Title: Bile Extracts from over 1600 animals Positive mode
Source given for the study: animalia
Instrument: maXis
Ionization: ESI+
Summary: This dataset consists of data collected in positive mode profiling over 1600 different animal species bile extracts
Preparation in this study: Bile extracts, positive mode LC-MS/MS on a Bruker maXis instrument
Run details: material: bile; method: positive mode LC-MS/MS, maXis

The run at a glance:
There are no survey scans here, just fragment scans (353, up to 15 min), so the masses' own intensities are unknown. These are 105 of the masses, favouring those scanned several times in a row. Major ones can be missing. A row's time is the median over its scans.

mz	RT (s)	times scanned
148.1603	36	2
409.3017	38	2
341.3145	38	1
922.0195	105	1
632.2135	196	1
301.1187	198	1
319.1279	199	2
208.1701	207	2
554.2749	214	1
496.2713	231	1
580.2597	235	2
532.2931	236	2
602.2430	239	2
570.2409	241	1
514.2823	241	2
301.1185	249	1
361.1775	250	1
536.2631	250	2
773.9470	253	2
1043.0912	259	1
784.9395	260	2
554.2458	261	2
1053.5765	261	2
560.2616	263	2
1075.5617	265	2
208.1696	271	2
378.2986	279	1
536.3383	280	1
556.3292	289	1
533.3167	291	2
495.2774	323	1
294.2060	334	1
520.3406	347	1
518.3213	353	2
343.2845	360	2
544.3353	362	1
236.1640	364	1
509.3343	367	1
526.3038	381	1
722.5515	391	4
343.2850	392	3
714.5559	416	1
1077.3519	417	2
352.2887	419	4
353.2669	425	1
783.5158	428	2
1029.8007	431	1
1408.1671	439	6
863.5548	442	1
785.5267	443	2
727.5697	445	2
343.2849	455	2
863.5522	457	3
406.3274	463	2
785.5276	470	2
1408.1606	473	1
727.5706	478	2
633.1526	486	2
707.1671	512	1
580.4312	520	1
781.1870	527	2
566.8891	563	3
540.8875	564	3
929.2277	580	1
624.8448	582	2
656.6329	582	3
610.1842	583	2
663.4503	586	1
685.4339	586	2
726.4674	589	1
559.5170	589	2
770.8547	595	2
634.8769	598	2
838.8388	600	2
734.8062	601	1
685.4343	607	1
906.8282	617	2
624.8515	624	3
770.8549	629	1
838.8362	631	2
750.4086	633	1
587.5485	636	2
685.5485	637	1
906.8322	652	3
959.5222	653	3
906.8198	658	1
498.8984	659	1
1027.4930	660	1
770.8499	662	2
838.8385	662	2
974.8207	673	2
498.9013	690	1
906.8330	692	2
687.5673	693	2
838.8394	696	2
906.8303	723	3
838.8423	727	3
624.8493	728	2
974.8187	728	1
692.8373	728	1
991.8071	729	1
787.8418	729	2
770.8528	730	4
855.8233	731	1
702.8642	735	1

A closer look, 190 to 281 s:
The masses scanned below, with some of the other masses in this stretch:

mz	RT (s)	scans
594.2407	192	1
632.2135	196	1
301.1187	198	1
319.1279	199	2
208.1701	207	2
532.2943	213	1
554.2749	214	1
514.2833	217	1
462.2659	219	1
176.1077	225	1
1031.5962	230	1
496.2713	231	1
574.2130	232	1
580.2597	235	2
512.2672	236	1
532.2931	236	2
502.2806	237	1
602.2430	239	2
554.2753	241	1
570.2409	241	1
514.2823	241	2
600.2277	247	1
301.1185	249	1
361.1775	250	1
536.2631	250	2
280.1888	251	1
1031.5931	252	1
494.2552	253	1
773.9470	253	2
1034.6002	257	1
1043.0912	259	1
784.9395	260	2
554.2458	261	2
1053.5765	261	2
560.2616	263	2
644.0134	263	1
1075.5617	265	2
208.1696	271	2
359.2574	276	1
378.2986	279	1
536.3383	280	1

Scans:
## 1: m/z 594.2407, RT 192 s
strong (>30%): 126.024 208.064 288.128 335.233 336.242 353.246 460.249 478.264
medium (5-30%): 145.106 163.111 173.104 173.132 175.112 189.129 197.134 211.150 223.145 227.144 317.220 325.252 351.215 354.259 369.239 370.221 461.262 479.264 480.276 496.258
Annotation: Assigned ions: 353.246 C24H33O2+, 336.242 C17H38NOS2+, 208.064 C7H14NO4S+, 173.132 C13H17+. Likely formula C26H43NO10S2 ([M+H]+, ion C26H44NO10S2+). (p = 0.72). Class: Steroids and steroid derivatives.
Candidates for C26H43NO10S2 [M+H]+, with the chance of each: 6% CC(CCC(=O)NCCS(=O)(=O)O)C1CCC2C3C(=O)CC4CC(OS(=O)(=O)O)CCC4(C)C3CC(O)C12C (in silico) | 4% CC(CCC(=O)NCCS(=O)(=O)O)C1CCC2C3C(OS(=O)(=O)O)CC4CC(=O)CCC4(C)C3CC(O)C12C (in silico) | 90% not listed

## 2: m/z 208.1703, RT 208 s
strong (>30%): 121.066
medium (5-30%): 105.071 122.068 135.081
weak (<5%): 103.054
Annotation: Candidate ion formulas, none certain: C13H22NO+, score 0.75. Top candidate: [M+H]+ of C13H21NO. Assuming C13H22NO+: fragment formulas: 135.081 C9H11O+, 121.066 C8H9O+.

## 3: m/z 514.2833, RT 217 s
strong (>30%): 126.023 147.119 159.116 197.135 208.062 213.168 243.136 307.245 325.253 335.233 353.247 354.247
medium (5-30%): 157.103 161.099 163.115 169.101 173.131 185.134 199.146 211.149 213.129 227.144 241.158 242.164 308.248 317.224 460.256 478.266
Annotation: Tentatively CC(CCC(=O)NCCS(=O)(=O)O)C1CCC2C3C(O)CC4CC(O)CCC4(C)C3CC(=O)C12C or a related isomer (C26H43NO7S, [M+H]+). (p = 0.57).
Candidates for C26H43NO7S [M+H]+, with the chance of each: 47% CC(CCC(=O)NCCS(=O)(=O)O)C1CCC2C3C(O)CC4CC(O)CCC4(C)C3CC(=O)C12C | 53% not listed

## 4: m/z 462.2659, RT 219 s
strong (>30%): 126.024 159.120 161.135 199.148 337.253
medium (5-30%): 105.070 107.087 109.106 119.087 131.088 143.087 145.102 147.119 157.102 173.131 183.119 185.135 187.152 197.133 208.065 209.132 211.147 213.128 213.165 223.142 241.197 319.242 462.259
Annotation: Tentative composition C26H40NO4S+. (p = 0.64)

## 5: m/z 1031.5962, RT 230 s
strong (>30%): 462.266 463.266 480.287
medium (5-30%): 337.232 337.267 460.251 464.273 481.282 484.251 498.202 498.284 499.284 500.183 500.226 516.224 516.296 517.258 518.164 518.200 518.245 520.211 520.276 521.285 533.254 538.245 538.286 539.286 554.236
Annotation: Tentative composition C52H91N2O14S2+. (p = 0.80)

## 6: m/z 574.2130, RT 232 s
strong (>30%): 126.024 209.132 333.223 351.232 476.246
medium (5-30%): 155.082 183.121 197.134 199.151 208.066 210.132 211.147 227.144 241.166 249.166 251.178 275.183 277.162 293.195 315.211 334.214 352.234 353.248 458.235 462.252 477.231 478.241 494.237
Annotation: Tentative composition C26H40NO9S2+. (p = 0.52)

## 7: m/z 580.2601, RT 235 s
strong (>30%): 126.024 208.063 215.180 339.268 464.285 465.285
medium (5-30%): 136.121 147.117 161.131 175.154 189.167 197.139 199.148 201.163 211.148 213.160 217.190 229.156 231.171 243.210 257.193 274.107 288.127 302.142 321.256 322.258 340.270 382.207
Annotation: [M+H]+ of C26H45NO9S2; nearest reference CC(CCC(=O)NCCS(=O)(=O)O)C1CCC2C3CCC4CC(OS(=O)(=O)O)CCC4(C)C3CC(O)C12C, or a close isomer. The isomer CC(CCC(=O)NCCS(=O)(=O)O)C1CCC2C3C(O)CC4CC(OS(=O)(=O)O)CCC4(C)C3CCC12C fits about as well.

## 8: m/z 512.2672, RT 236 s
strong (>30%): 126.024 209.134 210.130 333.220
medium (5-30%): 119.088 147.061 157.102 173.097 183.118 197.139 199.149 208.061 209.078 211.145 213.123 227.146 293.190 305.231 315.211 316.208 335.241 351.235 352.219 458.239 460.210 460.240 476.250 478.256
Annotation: Likely formula C26H41NO7S ([M+H]+, ion C26H42NO7S+). (p = 0.71). Class: Steroids and steroid derivatives.
Candidates for C26H41NO7S [M+H]+, with the chance of each: 11% CC(CCC(=O)NCCS(=O)(=O)O)C1CCC2C3C(O)CC4=CC(=O)CCC4(C)C3CC(O)C12C (in silico) | 89% not listed

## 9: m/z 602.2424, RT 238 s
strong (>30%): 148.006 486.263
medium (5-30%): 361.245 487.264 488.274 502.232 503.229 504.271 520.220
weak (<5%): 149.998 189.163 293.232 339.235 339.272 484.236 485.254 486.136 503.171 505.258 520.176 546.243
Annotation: Elutes with scan 7, and the two masses fit one molecule, C26H45NO9S2, as [M+H]+ there and [M+Na]+ here. From this scan alone: Tentatively taurodeoxycholic acid 3-sulfate, CC(CCC(=O)NCCS(=O)(=O)O)C1CCC2C3CCC4CC(OS(=O)(=O)O)CCC4(C)C3CC(O)C12C or a related isomer (C26H45NO9S2, [M+Na]+). (p = 0.57).
Candidates for C26H45NO9S2 [M+Na]+, with the chance of each: 14% taurodeoxycholic acid 3-sulfate, CC(CCC(=O)NCCS(=O)(=O)O)C1CCC2C3CCC4CC(OS(=O)(=O)O)CCC4(C)C3CC(O)C12C | 7% Taurochenodeoxycholic acid 3-sulfate, CC(CCC(=O)NCCS(=O)(=O)O)C1CCC2C3C(O)CC4CC(OS(=O)(=O)O)CCC4(C)C3CCC12C | 4% Taurochenodeoxycholic acid 7-sulfate, CC(CCC(=O)NCCS(=O)(=O)O)C1CCC2C3C(OS(=O)(=O)O)CC4CC(O)CCC4(C)C3CCC12C | 75% not listed

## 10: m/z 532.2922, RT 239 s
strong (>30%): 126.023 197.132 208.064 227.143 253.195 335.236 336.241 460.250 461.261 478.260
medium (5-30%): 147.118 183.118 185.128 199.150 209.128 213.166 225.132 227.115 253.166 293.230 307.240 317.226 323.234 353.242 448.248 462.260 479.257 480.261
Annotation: Fragments: 335.236 C24H31O+, 253.195 C19H25+, 227.143 C16H19O+, 208.064 C7H14NO4S+, 197.132 C15H17+, 126.023 C2H8NO3S+. Likely formula C26H45NO8S ([M+H]+, ion C26H46NO8S+). (p = 0.84). Class: Steroids and steroid derivatives.
Candidates for C26H45NO8S [M+H]+, with the chance of each: 45% CC(CC(O)C(=O)NCCS(=O)(=O)O)C1CCC2C3C(O)CC4CC(O)CCC4(C)C3CC(O)C12C | 7% CC(CC(O)C(=O)NCCS(=O)(=O)O)C1CC(O)C2C3C(O)CC4CC(O)CCC4(C)C3CCC12C | 48% not listed

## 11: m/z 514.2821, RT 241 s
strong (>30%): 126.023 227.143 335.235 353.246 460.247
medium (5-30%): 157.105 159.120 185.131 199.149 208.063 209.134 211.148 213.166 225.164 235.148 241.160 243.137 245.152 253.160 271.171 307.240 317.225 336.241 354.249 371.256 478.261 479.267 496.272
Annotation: Tentatively 7-oxo-taurodeoxycholate, CC(CCC(=O)NCCS(=O)(=O)O)C1CCC2C3C(=O)CC4CC(O)CCC4(C)C3CC(O)C12C (C26H43NO7S, [M+H]+). (p = 0.70). Class: Steroids and steroid derivatives.
Candidates for C26H43NO7S [M+H]+, with the chance of each: 70% 7-oxo-taurodeoxycholate, CC(CCC(=O)NCCS(=O)(=O)O)C1CCC2C3C(=O)CC4CC(O)CCC4(C)C3CC(O)C12C | 30% not listed

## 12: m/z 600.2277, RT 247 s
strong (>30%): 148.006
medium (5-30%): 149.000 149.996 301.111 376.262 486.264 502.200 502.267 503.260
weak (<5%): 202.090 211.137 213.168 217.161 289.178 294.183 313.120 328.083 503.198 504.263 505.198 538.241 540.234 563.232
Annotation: Tentative composition C26H43NNaO9S2+. (p = 0.66) Class: Steroids and steroid derivatives.

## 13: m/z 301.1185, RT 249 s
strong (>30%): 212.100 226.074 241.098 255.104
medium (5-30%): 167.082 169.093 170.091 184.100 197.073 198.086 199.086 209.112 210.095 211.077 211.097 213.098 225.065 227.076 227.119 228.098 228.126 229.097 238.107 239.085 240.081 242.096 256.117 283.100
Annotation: Tentative composition C16H17N2O4+. (p = 0.55)

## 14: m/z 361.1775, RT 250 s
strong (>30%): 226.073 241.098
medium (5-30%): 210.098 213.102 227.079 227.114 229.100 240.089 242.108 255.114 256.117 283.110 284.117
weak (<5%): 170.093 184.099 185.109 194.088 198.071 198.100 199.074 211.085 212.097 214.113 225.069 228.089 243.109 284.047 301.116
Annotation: Likely formula C19H24N2O5 ([M+H]+, ion C19H25N2O5+). (p = 0.89)

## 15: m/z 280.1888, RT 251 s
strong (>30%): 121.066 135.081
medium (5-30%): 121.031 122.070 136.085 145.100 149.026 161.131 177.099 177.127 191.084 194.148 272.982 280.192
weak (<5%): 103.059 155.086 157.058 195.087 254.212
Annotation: Tentative composition C16H26NO3+. (p = 0.77)

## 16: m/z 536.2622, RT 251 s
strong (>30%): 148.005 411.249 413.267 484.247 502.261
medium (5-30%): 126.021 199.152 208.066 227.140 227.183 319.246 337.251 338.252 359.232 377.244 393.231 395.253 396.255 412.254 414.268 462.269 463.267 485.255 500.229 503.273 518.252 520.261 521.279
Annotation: Tentatively CC(CCC(=O)NCCS(=O)(=O)O)C1CCC2C3C(O)CC4CC(O)CCC4(C)C3CC(=O)C12C or a related isomer (C26H43NO7S, [M+Na]+). (p = 0.57)

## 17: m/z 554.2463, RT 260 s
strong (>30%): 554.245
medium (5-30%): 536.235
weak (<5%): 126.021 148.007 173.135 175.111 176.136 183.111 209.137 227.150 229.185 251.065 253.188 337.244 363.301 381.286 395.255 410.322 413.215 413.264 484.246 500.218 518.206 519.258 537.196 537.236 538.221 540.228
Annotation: Mass differences fit H2O to 536.235, 3 H2O to 500.218.

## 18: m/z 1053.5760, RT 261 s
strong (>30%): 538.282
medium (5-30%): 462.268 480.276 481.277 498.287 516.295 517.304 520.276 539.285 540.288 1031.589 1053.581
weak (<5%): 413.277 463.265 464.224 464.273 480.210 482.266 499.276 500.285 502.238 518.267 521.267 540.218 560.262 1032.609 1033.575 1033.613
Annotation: Composition C52H90N2NaO14S2+; not identified further. Much of the strong signal is not assigned to this ion.

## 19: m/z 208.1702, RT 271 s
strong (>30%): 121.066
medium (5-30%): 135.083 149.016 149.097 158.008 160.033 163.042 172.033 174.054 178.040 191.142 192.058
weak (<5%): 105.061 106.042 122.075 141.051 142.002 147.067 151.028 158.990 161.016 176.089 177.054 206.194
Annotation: Tentative composition C13H22NO+. (p = 0.56)

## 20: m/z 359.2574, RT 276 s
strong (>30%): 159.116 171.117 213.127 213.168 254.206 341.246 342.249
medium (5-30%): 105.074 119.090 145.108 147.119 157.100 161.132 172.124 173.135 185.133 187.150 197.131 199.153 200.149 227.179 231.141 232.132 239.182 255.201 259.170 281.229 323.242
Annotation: [M+H-2H2O]+ of C23H38O5, probably Norcholic acid, CC(CC(=O)O)C1CCC2C3C(O)CC4CC(O)CCC4(C)C3CC(O)C12C. (p = 0.73).
Candidates for C23H38O5 [M+H-2H2O]+, with the chance of each: 73% Norcholic acid, CC(CC(=O)O)C1CCC2C3C(O)CC4CC(O)CCC4(C)C3CC(O)C12C | 5% Noravicholic acid, CC(CC(=O)O)C1C(O)CC2C3C(O)CC4CC(O)CCC4(C)C3CCC21C | 22% not listed

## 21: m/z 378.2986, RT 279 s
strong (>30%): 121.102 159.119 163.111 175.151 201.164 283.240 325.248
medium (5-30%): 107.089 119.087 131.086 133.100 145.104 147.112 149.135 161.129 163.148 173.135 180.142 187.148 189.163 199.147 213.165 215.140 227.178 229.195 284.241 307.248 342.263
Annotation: Tentative composition C23H40NO3+. A better scan would help confirm this.

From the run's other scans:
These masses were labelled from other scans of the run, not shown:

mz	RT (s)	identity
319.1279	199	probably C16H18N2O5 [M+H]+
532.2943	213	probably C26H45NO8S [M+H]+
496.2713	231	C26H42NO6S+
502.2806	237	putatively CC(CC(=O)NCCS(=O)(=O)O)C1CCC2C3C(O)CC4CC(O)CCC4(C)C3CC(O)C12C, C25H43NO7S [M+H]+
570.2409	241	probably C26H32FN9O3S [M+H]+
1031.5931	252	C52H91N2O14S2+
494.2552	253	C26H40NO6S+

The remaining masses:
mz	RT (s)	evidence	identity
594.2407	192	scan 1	probably C26H43NO10S2 [M+H]+
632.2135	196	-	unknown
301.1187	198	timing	probably [M+H-H2O]+ of the molecule that gives 319.1279 (C16H18N2O5)
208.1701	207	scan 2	unknown
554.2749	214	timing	probably [M+Na]+ of the molecule that gives 532.2943 (C26H45NO8S)
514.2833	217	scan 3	tentatively CC(CCC(=O)NCCS(=O)(=O)O)C1CCC2C3C(O)CC4CC(O)CCC4(C)C3CC(=O)C12C or an isomer, C26H43NO7S [M+H]+
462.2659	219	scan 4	tentatively C26H40NO4S+
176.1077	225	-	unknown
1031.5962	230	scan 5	tentatively C52H91N2O14S2+
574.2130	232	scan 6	tentatively C26H40NO9S2+
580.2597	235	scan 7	tentatively CC(CCC(=O)NCCS(=O)(=O)O)C1CCC2C3CCC4CC(OS(=O)(=O)O)CCC4(C)C3CC(O)C12C or an isomer, C26H45NO9S2 [M+H]+
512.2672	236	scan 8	probably C26H41NO7S [M+H]+
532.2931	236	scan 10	probably C26H45NO8S [M+H]+
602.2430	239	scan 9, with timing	tentatively taurodeoxycholic acid 3-sulfate or an isomer, C26H45NO9S2 [M+Na]+, though it may just be [M+Na]+ of the molecule that gives 580.2597 (C26H45NO9S2)
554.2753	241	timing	probably [M+Na]+ of the molecule that gives 532.2931 (C26H45NO8S)
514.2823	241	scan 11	tentatively 7-oxo-taurodeoxycholate, C26H43NO7S [M+H]+
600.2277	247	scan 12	tentatively C26H43NNaO9S2+
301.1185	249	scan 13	tentatively C16H17N2O4+
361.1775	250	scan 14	probably C19H24N2O5 [M+H]+
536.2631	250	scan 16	tentatively CC(CCC(=O)NCCS(=O)(=O)O)C1CCC2C3C(O)CC4CC(O)CCC4(C)C3CC(=O)C12C or an isomer, C26H43NO7S [M+Na]+
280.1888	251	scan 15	tentatively C16H26NO3+
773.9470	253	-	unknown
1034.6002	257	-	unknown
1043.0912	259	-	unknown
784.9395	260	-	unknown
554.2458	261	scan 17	unknown
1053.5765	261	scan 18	probably C52H90N2NaO14S2+ (the spectrum may be mixed)
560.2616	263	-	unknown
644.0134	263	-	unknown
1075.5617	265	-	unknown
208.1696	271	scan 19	tentatively C13H22NO+
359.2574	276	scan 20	likely Norcholic acid, C23H38O5 [M+H-2H2O]+
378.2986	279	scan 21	tentatively C23H40NO3+
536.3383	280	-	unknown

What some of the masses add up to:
- At 199 s, 2 masses probably come from one molecule, C16H18N2O5: 319.1279 [M+H]+ and 301.1187 [M+H-H2O]+.
- At 213 s, 2 masses probably come from one molecule, C26H45NO8S: 532.2943 [M+H]+ and 554.2749 [M+Na]+.
- At 236 s, 2 masses probably come from one molecule, C26H45NO8S: 532.2931 [M+H]+ and 554.2753 [M+Na]+.